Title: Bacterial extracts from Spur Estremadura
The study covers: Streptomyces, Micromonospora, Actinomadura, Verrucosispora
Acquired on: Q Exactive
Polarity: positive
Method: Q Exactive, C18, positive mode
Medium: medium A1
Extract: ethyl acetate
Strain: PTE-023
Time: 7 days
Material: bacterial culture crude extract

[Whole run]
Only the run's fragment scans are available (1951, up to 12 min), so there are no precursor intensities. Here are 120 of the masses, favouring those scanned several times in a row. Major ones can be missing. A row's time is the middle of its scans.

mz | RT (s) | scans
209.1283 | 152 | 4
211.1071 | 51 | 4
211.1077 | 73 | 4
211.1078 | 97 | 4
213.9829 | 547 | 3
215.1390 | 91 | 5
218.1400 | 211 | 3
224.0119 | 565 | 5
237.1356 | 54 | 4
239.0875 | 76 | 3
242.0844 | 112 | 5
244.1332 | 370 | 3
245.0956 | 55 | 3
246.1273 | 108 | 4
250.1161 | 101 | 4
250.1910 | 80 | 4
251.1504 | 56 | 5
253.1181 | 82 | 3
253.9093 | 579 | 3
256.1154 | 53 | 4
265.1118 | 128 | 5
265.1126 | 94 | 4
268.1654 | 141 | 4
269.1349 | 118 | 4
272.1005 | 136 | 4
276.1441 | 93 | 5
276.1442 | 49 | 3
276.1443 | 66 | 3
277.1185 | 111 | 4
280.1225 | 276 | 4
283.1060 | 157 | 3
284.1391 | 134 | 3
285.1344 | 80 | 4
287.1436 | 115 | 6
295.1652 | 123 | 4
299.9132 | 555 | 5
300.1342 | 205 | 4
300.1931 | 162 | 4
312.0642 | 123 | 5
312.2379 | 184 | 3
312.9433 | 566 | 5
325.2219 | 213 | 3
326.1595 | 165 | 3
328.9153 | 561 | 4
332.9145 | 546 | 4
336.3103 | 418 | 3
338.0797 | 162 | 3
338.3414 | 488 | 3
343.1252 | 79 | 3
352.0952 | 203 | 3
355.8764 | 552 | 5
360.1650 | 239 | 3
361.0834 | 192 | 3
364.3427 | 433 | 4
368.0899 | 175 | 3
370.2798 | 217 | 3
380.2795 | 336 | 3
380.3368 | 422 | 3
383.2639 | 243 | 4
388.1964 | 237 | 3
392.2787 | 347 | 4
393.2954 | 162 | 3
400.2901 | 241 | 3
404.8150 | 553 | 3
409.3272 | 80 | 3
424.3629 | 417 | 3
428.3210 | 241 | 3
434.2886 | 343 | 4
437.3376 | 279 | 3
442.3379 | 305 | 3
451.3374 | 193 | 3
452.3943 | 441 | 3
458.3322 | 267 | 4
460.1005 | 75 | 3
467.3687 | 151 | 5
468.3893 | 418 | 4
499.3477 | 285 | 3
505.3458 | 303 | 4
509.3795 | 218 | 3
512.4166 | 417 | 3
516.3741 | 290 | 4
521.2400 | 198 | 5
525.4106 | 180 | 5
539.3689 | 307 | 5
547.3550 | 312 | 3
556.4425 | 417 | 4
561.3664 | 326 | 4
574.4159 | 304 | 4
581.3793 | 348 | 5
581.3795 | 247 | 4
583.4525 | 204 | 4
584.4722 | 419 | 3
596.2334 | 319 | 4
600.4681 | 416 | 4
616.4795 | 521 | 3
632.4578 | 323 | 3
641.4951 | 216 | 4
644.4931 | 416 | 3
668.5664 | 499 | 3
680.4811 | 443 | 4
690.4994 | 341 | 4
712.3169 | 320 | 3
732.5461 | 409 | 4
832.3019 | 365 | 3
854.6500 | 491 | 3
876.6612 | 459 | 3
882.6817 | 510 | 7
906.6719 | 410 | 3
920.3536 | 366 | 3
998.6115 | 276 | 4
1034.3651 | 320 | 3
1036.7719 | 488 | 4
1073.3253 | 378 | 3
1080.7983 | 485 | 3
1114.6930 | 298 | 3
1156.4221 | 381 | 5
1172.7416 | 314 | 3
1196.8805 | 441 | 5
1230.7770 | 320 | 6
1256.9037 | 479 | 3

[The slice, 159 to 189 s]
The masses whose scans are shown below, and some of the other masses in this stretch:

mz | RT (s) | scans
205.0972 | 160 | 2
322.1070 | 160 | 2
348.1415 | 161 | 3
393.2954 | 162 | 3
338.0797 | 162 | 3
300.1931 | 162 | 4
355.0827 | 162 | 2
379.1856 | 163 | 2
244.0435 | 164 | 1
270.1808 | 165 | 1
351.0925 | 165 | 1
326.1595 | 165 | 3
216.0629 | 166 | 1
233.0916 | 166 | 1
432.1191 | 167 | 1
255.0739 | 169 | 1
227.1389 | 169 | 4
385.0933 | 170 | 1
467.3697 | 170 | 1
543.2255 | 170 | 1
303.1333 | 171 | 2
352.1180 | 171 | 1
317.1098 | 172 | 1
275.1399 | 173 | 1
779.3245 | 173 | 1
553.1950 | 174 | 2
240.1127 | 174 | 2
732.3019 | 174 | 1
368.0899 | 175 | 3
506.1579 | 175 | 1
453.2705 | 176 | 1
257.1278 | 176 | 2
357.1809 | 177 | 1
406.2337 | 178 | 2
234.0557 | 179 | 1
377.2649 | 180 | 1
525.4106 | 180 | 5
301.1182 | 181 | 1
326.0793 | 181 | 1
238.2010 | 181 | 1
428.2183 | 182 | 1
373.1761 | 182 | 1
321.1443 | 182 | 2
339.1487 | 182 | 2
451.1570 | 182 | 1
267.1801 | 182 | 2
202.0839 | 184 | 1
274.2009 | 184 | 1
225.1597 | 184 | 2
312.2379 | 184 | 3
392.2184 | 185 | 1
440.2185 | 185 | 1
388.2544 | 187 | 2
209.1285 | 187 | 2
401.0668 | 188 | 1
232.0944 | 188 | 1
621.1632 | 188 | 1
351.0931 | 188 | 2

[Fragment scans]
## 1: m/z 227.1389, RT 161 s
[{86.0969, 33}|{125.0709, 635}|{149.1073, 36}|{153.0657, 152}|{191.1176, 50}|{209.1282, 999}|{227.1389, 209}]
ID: Ion C11H19N2O3+, likely [M+H]+ of C11H18N2O3; structure open. (p = 0.97).
Candidates for C11H18N2O3 [M+H]+, with the chance of each: cyclo(2-Hydroxy-Pro-Leu), CC(C)CC1NC(=O)C2(O)CCCN2C1=O 49%; CCC(C)C1NC(=O)C2CCC(O)N2C1=O 7%; CC(C)CC1NC(=O)C2C(O)CCN2C1=O 4%; CCC(C)C1NC(=O)C2C(O)CCN2C1=O 4%; something else 36%
Peak formulas, by exact mass: m/z 227.1389 C11H19N2O3+ precursor; m/z 209.1282 C11H17N2O2+ loss of H2O; m/z 191.1176 C11H15N2O+ loss of 2 H2O; m/z 153.0657 C7H9N2O2+ loss of C4H10O; m/z 125.0709 C6H9N2O+ loss of C5H10O2

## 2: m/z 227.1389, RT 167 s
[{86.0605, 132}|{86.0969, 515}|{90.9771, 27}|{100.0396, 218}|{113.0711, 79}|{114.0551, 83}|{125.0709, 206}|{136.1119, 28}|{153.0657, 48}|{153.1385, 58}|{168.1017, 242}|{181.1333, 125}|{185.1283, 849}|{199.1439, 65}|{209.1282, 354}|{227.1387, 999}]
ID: The ion is C11H19N2O3+. (p = 0.99).
Peak formulas, by exact mass: m/z 227.1387 C11H19N2O3+ precursor; m/z 209.1282 C11H17N2O2+ loss of H2O; m/z 199.1439 C10H19N2O2+ loss of CO; m/z 185.1283 C9H17N2O2+ loss of C2H2O; m/z 181.1333 C10H17N2O+ loss of CH2O2; m/z 168.1017 C9H14NO2+ loss of C2H5NO; m/z 153.1385 C9H17N2+ loss of C2H2O3; m/z 153.0657 C7H9N2O2+ loss of C4H10O; m/z 125.0709 C6H9N2O+ loss of C5H10O2; m/z 114.0551 C5H8NO2+ loss of C6H11NO; m/z 113.0711 C5H9N2O+ loss of C6H10O2; m/z 100.0396 C4H6NO2+ loss of C7H13NO; m/z 86.0969 C5H12N+ loss of C6H7NO3; m/z 86.0605 C4H8NO+ loss of C7H11NO2

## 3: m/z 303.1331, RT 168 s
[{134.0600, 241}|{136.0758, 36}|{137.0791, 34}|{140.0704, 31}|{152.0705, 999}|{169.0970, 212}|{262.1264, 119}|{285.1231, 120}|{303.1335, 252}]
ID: The ion is C16H19N2O4+. (p = 0.97).
Peak formulas, by exact mass: m/z 303.1335 C16H19N2O4+ precursor; m/z 285.1231 C16H17N2O3+ loss of H2O; m/z 169.0970 C8H13N2O2+ loss of C8H6O2; m/z 152.0705 C8H10NO2+ loss of C8H9NO2; m/z 134.0600 C8H8NO+ loss of C8H11NO3

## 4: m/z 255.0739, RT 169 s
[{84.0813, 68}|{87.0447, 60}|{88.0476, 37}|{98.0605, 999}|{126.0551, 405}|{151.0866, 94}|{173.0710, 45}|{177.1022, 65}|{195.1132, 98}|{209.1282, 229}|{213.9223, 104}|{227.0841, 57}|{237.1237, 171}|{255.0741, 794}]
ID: Ion C12H12N2NaO3+, likely [M+Na]+ of C12H12N2O3; structure open. Another ion of the same compound would help confirm this. (p = 0.90).
Peak formulas, by exact mass: m/z 255.0741 C12H12N2NaO3+ precursor; m/z 173.0710 C10H9N2O+ loss of C2H3NaO2; m/z 151.0866 C8H11N2O+ loss of C4HNaO2; m/z 126.0551 C6H8NO2+ loss of C6H4NNaO; m/z 98.0605 C5H8NO+ loss of C7H4NNaO2; m/z 87.0447 C4H7O2+ loss of C8H5N2NaO

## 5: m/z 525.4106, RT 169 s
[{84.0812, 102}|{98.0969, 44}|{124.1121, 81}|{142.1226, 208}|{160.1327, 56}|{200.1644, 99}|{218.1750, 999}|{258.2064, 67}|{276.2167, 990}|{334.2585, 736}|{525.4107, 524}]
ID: Ion C26H57N2O8+, likely [M+H]+ of C26H56N2O8; structure open. (p = 0.80).
Candidates for C26H56N2O8 [M+H]+, with the chance of each: CC(O)COC(C)CN(CCN(CC(C)OCC(C)O)CC(C)OCC(C)O)CC(C)OCC(C)O 48%; CC(CO)OCC(C)N(CCN(CC(C)OC(C)CO)C(C)COC(C)CO)CC(C)OC(C)CO 4%; something else 48%
Peak formulas, by exact mass: m/z 525.4107 C26H57N2O8+ precursor; m/z 334.2585 C17H36NO5+ loss of C9H21NO3; m/z 276.2167 C14H30NO4+; m/z 258.2064 C14H28NO3+; m/z 218.1750 C11H24NO3+; m/z 200.1644 C11H22NO2+; m/z 160.1327 C8H18NO2+; m/z 142.1226 C8H16NO+; m/z 124.1121 C8H14N+; m/z 98.0969 C6H12N+; m/z 84.0812 C5H10N+

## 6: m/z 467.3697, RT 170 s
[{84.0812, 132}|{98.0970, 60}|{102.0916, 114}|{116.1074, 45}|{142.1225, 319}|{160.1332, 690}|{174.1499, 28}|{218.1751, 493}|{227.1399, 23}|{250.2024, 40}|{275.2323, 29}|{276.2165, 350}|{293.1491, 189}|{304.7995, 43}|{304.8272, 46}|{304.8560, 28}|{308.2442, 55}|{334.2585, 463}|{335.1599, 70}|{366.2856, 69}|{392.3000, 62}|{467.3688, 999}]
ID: Low-mass fragments fit 116.1074 C6H14NO+, 102.0916 C5H12NO+, 98.0970 C6H12N+, 84.0812 C5H10N+. No formula scored well. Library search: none.

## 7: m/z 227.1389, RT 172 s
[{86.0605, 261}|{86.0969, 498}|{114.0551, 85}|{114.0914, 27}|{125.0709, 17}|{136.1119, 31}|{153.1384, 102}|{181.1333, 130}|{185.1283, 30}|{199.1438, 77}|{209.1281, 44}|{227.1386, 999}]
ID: The ion is C11H19N2O3+. (p = 1.00). Likely class: Carboxylic acids and derivatives.
Peak formulas, by exact mass: m/z 227.1386 C11H19N2O3+ precursor; m/z 209.1281 C11H17N2O2+ loss of H2O; m/z 199.1438 C10H19N2O2+ loss of CO; m/z 185.1283 C9H17N2O2+ loss of C2H2O; m/z 181.1333 C10H17N2O+ loss of CH2O2; m/z 153.1384 C9H17N2+ loss of C2H2O3; m/z 136.1119 C9H14N+ loss of C2H5NO3; m/z 114.0914 C6H12NO+ loss of C5H7NO2; m/z 114.0551 C5H8NO2+ loss of C6H11NO; m/z 86.0969 C5H12N+ loss of C6H7NO3; m/z 86.0605 C4H8NO+ loss of C7H11NO2

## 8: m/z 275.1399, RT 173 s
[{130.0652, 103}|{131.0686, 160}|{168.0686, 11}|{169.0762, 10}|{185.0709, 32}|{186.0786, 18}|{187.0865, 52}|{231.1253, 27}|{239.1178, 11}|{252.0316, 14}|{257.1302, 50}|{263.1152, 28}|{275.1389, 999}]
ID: Tentative composition C15H19N2O3+. Another ion of the same compound would help confirm this. (p = 0.62).
Peak formulas, by exact mass: m/z 275.1389 C15H19N2O3+ precursor; m/z 257.1302 C15H17N2O2+ loss of H2O; m/z 239.1178 C15H15N2O+ loss of 2 H2O; m/z 231.1253 C14H17NO2+•; m/z 187.0865 C11H11N2O+ loss of C4H8O2; m/z 186.0786 C11H10N2O+•; m/z 185.0709 C11H9N2O+ loss of C4H10O2; m/z 169.0762 C11H9N2+ loss of C4H10O3; m/z 130.0652 C9H8N+ loss of C6H11NO3

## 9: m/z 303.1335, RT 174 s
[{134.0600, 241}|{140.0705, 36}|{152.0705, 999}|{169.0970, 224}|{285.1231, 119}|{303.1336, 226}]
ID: The ion is C16H19N2O4+. (p = 0.97).
Peak formulas, by exact mass: m/z 303.1336 C16H19N2O4+ precursor; m/z 285.1231 C16H17N2O3+ loss of H2O; m/z 169.0970 C8H13N2O2+ loss of C8H6O2; m/z 152.0705 C8H10NO2+ loss of C8H9NO2; m/z 134.0600 C8H8NO+ loss of C8H11NO3

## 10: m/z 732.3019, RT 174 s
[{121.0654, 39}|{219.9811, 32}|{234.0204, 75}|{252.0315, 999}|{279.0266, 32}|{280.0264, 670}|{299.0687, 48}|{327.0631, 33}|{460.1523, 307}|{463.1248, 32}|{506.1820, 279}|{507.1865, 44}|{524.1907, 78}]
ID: Candidate ion formulas, none certain: C35H51NNaO12S+ 0.15. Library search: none.

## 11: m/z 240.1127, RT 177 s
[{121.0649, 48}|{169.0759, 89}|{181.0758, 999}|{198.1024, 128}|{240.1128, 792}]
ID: Ion C14H14N3O+, likely [M+H]+ of C14H13N3O; structure open. (p = 0.97).
Candidates for C14H13N3O [M+H]+, with the chance of each: CC(=O)NCc1nccc2c1[nH]c1ccccc12 (in silico) 10%; N-(4-quinoxalin-6-ylbut-3-ynyl)acetamide, CC(=O)NCCC#Cc1ccc2nccnc2c1 5%; N-(4-quinoxalin-2-ylbut-3-ynyl)acetamide, CC(=O)NCCC#Cc1cnc2ccccc2n1 4%; something else 81%
Peak formulas, by exact mass: m/z 240.1128 C14H14N3O+ precursor; m/z 198.1024 C12H12N3+ loss of C2H2O; m/z 181.0758 C12H9N2+ loss of C2H5NO; m/z 169.0759 C11H9N2+ loss of C3H5NO; m/z 121.0649 C8H9O+ loss of C6H5N3

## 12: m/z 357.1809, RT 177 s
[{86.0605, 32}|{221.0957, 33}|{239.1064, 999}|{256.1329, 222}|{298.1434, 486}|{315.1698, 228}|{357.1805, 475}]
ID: Ion C20H25N2O4+, likely [M+H]+ of C20H24N2O4; structure open. (p = 0.96).
Candidates for C20H24N2O4 [M+H]+, with the chance of each: CC(=O)NCCc1ccc(O)c(-c2cc(CCNC(C)=O)ccc2O)c1 23%; CC(=O)NCCc1ccc(O)cc1-c1cc(O)ccc1CCNC(C)=O (in silico) 6%; something else 71%
Peak formulas, by exact mass: m/z 357.1805 C20H25N2O4+ precursor; m/z 315.1698 C18H23N2O3+ loss of C2H2O; m/z 298.1434 C18H20NO3+ loss of C2H5NO; m/z 256.1329 C16H18NO2+ loss of C4H7NO2; m/z 239.1064 C16H15O2+ loss of C4H10N2O2

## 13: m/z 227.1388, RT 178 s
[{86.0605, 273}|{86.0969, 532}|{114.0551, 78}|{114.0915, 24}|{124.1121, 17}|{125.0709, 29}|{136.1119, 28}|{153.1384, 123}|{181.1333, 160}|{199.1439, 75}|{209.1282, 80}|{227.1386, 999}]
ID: The ion is C11H19N2O3+. (p = 1.00).
Peak formulas, by exact mass: m/z 227.1386 C11H19N2O3+ precursor; m/z 209.1282 C11H17N2O2+ loss of H2O; m/z 199.1439 C10H19N2O2+ loss of CO; m/z 181.1333 C10H17N2O+ loss of CH2O2; m/z 153.1384 C9H17N2+ loss of C2H2O3; m/z 136.1119 C9H14N+ loss of C2H5NO3; m/z 125.0709 C6H9N2O+ loss of C5H10O2; m/z 114.0915 C6H12NO+ loss of C5H7NO2; m/z 114.0551 C5H8NO2+ loss of C6H11NO; m/z 86.0969 C5H12N+ loss of C6H7NO3; m/z 86.0605 C4H8NO+ loss of C7H11NO2

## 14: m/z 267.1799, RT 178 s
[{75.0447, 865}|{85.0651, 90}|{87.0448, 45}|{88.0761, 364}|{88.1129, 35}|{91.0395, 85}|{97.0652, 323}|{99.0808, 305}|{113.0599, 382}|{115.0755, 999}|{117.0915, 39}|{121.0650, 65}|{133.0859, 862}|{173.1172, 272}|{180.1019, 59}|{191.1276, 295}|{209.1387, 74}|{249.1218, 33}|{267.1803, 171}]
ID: Ion C12H27O6+, likely [M+H]+ of C12H26O6; structure open. (p = 0.99).
Candidates for C12H26O6 [M+H]+, with the chance of each: 1-[2,3-bis(2-hydroxypropoxy)propoxy]propan-2-ol, CC(O)COCC(COCC(C)O)OCC(C)O 17%; CC(O)COCC(O)COCC(C)OCC(C)O (in silico) 7%; 3-[2,3-bis(3-hydroxypropoxy)propoxy]propan-1-ol, OCCCOCC(COCCCO)OCCCO 4%; 2-[2,3-bis(2-hydroxypropoxy)propoxy]propan-1-ol, CC(O)COCC(COC(C)CO)OCC(C)O 4%; something else 68%
Peak formulas, by exact mass: m/z 267.1803 C12H27O6+ precursor; m/z 209.1387 C9H21O5+ loss of C3H6O; m/z 191.1276 C9H19O4+ loss of C3H8O2; m/z 173.1172 C9H17O3+; m/z 133.0859 C6H13O3+ loss of C6H14O3; m/z 121.0650 C8H9O+; m/z 115.0755 C6H11O2+; m/z 113.0599 C6H9O2+; m/z 99.0808 C6H11O+; m/z 97.0652 C6H9O+; m/z 91.0395 C3H7O3+ loss of C9H20O3; m/z 87.0448 C4H7O2+; m/z 85.0651 C5H9O+; m/z 75.0447 C3H7O2+ loss of C9H20O4

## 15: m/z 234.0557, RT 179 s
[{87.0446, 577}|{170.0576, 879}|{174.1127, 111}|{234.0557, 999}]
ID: [M+Na]+ of C10H13NO2S; best candidate, uncertain: N-(2-methylsulfinylethyl)benzamide, CS(=O)CCNC(=O)c1ccccc1. Another ion of the same compound would help confirm this. (p = 0.64).
Peak formulas, by exact mass: m/z 234.0557 C10H13NNaO2S+ precursor; m/z 170.0576 C9H9NNaO+ loss of CH4OS; m/z 87.0446 C4H7O2+ loss of C6H6NNaS

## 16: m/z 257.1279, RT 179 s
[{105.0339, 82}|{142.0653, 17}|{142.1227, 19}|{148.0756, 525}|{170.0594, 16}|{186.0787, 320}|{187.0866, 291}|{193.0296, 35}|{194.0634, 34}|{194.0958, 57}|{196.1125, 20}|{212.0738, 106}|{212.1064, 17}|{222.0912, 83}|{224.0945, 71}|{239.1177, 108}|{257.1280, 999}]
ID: The ion is C15H17N2O2+. (p = 0.94).
Peak formulas, by exact mass: m/z 257.1280 C15H17N2O2+ precursor; m/z 239.1177 C15H15N2O+ loss of H2O; m/z 224.0945 C14H12N2O+•; m/z 222.0912 C15H12NO+ loss of H2O + NH3; m/z 194.0958 C14H12N+ loss of CH5NO2; m/z 187.0866 C11H11N2O+ loss of C4H6O; m/z 186.0787 C11H10N2O+•; m/z 148.0756 C9H10NO+ loss of C6H7NO; m/z 105.0339 C7H5O+ loss of C8H12N2O

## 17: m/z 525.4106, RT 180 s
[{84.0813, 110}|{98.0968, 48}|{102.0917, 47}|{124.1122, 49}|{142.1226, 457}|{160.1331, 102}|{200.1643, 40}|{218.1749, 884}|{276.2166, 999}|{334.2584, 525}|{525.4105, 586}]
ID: Ion C26H57N2O8+, likely [M+H]+ of C26H56N2O8; structure open. (p = 0.80). Likely class: Organooxygen compounds.
Candidates for C26H56N2O8 [M+H]+, with the chance of each: CC(O)COC(C)CN(CCN(CC(C)OCC(C)O)CC(C)OCC(C)O)CC(C)OCC(C)O 48%; CC(CO)OCC(C)N(CCN(CC(C)OC(C)CO)C(C)COC(C)CO)CC(C)OC(C)CO 4%; something else 48%
Peak formulas, by exact mass: m/z 525.4105 C26H57N2O8+ precursor; m/z 334.2584 C17H36NO5+ loss of C9H21NO3; m/z 276.2166 C14H30NO4+; m/z 218.1749 C11H24NO3+; m/z 200.1643 C11H22NO2+; m/z 160.1331 C8H18NO2+; m/z 142.1226 C8H16NO+; m/z 124.1122 C8H14N+; m/z 102.0917 C5H12NO+; m/z 98.0968 C6H12N+; m/z 84.0813 C5H10N+

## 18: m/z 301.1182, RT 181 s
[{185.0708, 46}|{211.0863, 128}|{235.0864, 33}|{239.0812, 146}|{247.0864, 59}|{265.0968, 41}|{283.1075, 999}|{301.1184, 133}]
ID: [M+H]+ of C16H16N2O4; best candidate, uncertain: 3,4,5-trihydroxy-1-(9H-pyrido[3,4-b]indol-1-yl)pentan-1-one, O=C(CC(O)C(O)CO)c1nccc2c1[nH]c1ccccc12. (p = 0.64).
Candidates for C16H16N2O4 [M+H]+, with the chance of each: 3,4,5-trihydroxy-1-(9H-pyrido[3,4-b]indol-1-yl)pentan-1-one, O=C(CC(O)C(O)CO)c1nccc2c1[nH]c1ccccc12 64%; 3,4,5-trihydroxy-2-(9H-pyrido[3,4-b]indol-1-yl)pentanal, O=CC(c1nccc2c1[nH]c1ccccc12)C(O)C(O)CO 3%; something else 33%
Peak formulas, by exact mass: m/z 301.1184 C16H17N2O4+ precursor; m/z 283.1075 C16H15N2O3+ loss of H2O; m/z 265.0968 C16H13N2O2+ loss of 2 H2O; m/z 247.0864 C16H11N2O+ loss of 3 H2O; m/z 239.0812 C14H11N2O2+ loss of C2H6O2; m/z 211.0863 C13H11N2O+ loss of C3H6O3; m/z 185.0708 C11H9N2O+ loss of C5H8O3

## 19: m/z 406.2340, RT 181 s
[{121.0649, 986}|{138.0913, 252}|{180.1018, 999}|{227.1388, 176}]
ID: Candidate ion formulas, none certain: C21H32N3O5+ 0.62. If right, neutral C21H31N3O5, [M+H]+. Under C21H32N3O5+: peaks explained: 227.1388 C11H19N2O3+, 180.1018 C10H14NO2+, 138.0913 C8H12NO+, 121.0649 C8H9O+. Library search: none.

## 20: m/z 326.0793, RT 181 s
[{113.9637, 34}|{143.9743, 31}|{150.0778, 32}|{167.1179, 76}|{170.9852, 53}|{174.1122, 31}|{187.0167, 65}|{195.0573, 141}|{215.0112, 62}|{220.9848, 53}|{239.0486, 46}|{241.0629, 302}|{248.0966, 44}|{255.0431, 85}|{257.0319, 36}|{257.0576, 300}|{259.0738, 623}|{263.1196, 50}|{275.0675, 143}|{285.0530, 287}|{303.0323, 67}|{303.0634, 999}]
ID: Likely iron adduct ion: FeC12H20N3O4+. (p = 0.77)

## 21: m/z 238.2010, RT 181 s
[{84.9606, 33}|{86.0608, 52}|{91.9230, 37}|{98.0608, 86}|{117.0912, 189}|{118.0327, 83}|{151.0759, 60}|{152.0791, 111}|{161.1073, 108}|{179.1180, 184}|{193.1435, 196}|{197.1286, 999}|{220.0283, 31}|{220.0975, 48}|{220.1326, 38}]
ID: Tentative composition C11H28NO4+. A better scan would help confirm this. Some main peaks are unassigned, so the spectrum may be mixed.

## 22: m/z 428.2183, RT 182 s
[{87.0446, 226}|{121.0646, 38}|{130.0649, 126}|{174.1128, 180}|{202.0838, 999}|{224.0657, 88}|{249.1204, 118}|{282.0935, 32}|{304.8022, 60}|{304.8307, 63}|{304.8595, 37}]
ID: Tentative composition C23H30N3O5+. (p = 0.85).
Peak formulas, by exact mass: m/z 224.0657 C9H10N3O4+; m/z 174.1128 C8H16NO3+; m/z 130.0649 C9H8N+; m/z 87.0446 C4H7O2+

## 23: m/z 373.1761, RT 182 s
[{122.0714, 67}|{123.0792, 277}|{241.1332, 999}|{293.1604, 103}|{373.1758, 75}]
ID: Tentative composition C20H25N2O5+. (p = 0.51).
Peak formulas, by exact mass: m/z 373.1758 C20H25N2O5+ precursor; m/z 241.1332 C15H17N2O+ loss of C5H8O4

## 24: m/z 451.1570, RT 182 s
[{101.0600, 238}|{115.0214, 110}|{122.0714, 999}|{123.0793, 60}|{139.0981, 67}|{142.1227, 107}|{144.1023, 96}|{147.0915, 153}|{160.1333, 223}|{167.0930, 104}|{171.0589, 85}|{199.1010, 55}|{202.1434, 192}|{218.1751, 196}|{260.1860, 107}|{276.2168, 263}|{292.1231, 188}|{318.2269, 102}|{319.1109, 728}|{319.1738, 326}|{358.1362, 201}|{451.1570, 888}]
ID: Low-mass fragments fit 147.0915 C9H11N2+, 144.1023 C7H14NO2+, 101.0600 C5H9O2+. No formula scored well. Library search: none.

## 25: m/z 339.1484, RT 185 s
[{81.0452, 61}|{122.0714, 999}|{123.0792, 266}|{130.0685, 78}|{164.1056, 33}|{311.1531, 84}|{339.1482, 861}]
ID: Tentative composition C15H23N4O3S+. (p = 0.51).
Peak formulas, by exact mass: m/z 339.1482 C15H23N4O3S+ precursor; m/z 311.1531 C14H23N4O2S+ loss of CO; m/z 130.0685 C6H12NS+; m/z 123.0792 C6H9N3+•; m/z 122.0714 C6H8N3+; m/z 81.0452 C4H5N2+

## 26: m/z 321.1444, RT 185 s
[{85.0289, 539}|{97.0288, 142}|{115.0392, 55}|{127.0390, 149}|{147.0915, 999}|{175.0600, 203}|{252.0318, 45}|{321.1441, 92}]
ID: Ion C16H21N2O5+, likely [M+H]+ of C16H20N2O5; structure open. (p = 0.77). Likely class: Nucleoside and nucleotide analogues.
Candidates for C16H20N2O5 [M+H]+, with the chance of each: CC(=O)OC1C(O)C(CO)OC1n1cnc2cc(C)c(C)cc21 (in silico) 13%; something else 87%
Peak formulas, by exact mass: m/z 321.1441 C16H21N2O5+ precursor; m/z 175.0600 C7H11O5+ loss of C9H10N2; m/z 147.0915 C9H11N2+ loss of C7H10O5; m/z 127.0390 C6H7O3+ loss of C10H14N2O2; m/z 115.0392 C5H7O3+; m/z 97.0288 C5H5O2+; m/z 85.0289 C4H5O2+

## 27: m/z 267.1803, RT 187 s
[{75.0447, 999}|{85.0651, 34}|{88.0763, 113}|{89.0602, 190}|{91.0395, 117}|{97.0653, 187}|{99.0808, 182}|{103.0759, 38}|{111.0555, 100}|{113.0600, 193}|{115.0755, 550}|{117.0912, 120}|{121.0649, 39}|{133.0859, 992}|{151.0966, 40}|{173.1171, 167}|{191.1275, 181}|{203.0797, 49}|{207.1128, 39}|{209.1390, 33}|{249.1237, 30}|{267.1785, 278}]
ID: Ion C12H27O6+, likely [M+H]+ of C12H26O6; structure open. (p = 0.99).
Candidates for C12H26O6 [M+H]+, with the chance of each: 1-[2,3-bis(2-hydroxypropoxy)propoxy]propan-2-ol, CC(O)COCC(COCC(C)O)OCC(C)O 17%; CC(O)COCC(O)COCC(C)OCC(C)O (in silico) 7%; 3-[2,3-bis(3-hydroxypropoxy)propoxy]propan-1-ol, OCCCOCC(COCCCO)OCCCO 4%; 2-[2,3-bis(2-hydroxypropoxy)propoxy]propan-1-ol, CC(O)COCC(COC(C)CO)OCC(C)O 4%; something else 68%
Peak formulas, by exact mass: m/z 267.1785 C12H27O6+ precursor; m/z 191.1275 C9H19O4+ loss of C3H8O2; m/z 173.1171 C9H17O3+; m/z 133.0859 C6H13O3+ loss of C6H14O3; m/z 117.0912 C6H13O2+ loss of C6H14O4; m/z 115.0755 C6H11O2+; m/z 113.0600 C6H9O2+; m/z 99.0808 C6H11O+; m/z 97.0653 C6H9O+; m/z 91.0395 C3H7O3+ loss of C9H20O3; m/z 89.0602 C4H9O2+ loss of C8H18O4; m/z 75.0447 C3H7O2+ loss of C9H20O4

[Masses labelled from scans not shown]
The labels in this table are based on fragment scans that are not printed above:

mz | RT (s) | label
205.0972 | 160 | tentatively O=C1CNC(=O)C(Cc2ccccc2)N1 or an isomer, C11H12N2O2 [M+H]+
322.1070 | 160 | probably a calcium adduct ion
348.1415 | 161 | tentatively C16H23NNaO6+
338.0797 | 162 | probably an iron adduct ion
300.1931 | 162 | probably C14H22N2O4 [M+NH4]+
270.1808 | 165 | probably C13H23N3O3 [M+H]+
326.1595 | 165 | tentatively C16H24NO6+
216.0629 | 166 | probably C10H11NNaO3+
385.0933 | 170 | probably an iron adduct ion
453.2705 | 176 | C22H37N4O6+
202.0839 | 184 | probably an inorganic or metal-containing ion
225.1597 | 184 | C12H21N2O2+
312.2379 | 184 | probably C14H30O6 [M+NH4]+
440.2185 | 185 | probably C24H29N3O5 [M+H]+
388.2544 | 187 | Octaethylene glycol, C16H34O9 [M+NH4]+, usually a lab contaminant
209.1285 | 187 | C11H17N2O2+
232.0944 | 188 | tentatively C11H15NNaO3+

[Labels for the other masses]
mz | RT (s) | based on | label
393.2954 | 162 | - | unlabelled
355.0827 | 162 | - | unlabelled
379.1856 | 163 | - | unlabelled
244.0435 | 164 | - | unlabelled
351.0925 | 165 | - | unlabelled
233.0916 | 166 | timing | probably [M+H]+ of the molecule that gives 255.0739 (C12H12N2O3)
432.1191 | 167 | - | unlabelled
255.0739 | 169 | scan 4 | probably C12H12N2O3 [M+Na]+
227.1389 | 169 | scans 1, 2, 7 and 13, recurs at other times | probably C11H18N2O3 [M+H]+ (perhaps background, or a peak's tail)
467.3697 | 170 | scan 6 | unlabelled
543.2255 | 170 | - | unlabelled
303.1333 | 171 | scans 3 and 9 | C16H19N2O4+
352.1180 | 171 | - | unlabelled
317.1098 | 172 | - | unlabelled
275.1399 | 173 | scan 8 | tentatively C15H19N2O3+
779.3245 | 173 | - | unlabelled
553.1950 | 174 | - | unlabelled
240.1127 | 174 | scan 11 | probably C14H13N3O [M+H]+
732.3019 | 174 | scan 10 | unlabelled
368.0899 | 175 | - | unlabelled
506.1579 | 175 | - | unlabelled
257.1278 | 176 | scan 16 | C15H17N2O2+
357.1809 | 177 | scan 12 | probably C20H24N2O4 [M+H]+
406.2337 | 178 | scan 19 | unlabelled
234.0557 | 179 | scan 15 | tentatively N-(2-methylsulfinylethyl)benzamide, C10H13NO2S [M+Na]+
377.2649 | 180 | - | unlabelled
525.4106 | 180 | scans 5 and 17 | probably C26H56N2O8 [M+H]+
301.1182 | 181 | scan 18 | tentatively 3,4,5-trihydroxy-1-(9H-pyrido[3,4-b]indol-1-yl)pentan-1-one, C16H16N2O4 [M+H]+
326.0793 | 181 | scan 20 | probably an iron adduct ion
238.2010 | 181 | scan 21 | tentatively C11H28NO4+ (the spectrum may be mixed)
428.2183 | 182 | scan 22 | tentatively C23H30N3O5+
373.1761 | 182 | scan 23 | tentatively C20H25N2O5+
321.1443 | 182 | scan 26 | probably C16H20N2O5 [M+H]+
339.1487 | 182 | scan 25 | tentatively C15H23N4O3S+
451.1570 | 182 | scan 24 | unlabelled
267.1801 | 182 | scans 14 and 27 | probably C12H26O6 [M+H]+
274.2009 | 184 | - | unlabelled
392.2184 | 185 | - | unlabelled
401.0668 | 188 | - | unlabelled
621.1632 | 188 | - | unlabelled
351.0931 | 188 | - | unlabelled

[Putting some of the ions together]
- At 169 s, 2 masses probably come from one molecule, C12H12N2O3: 255.0739 [M+Na]+ and 233.0916 [M+H]+.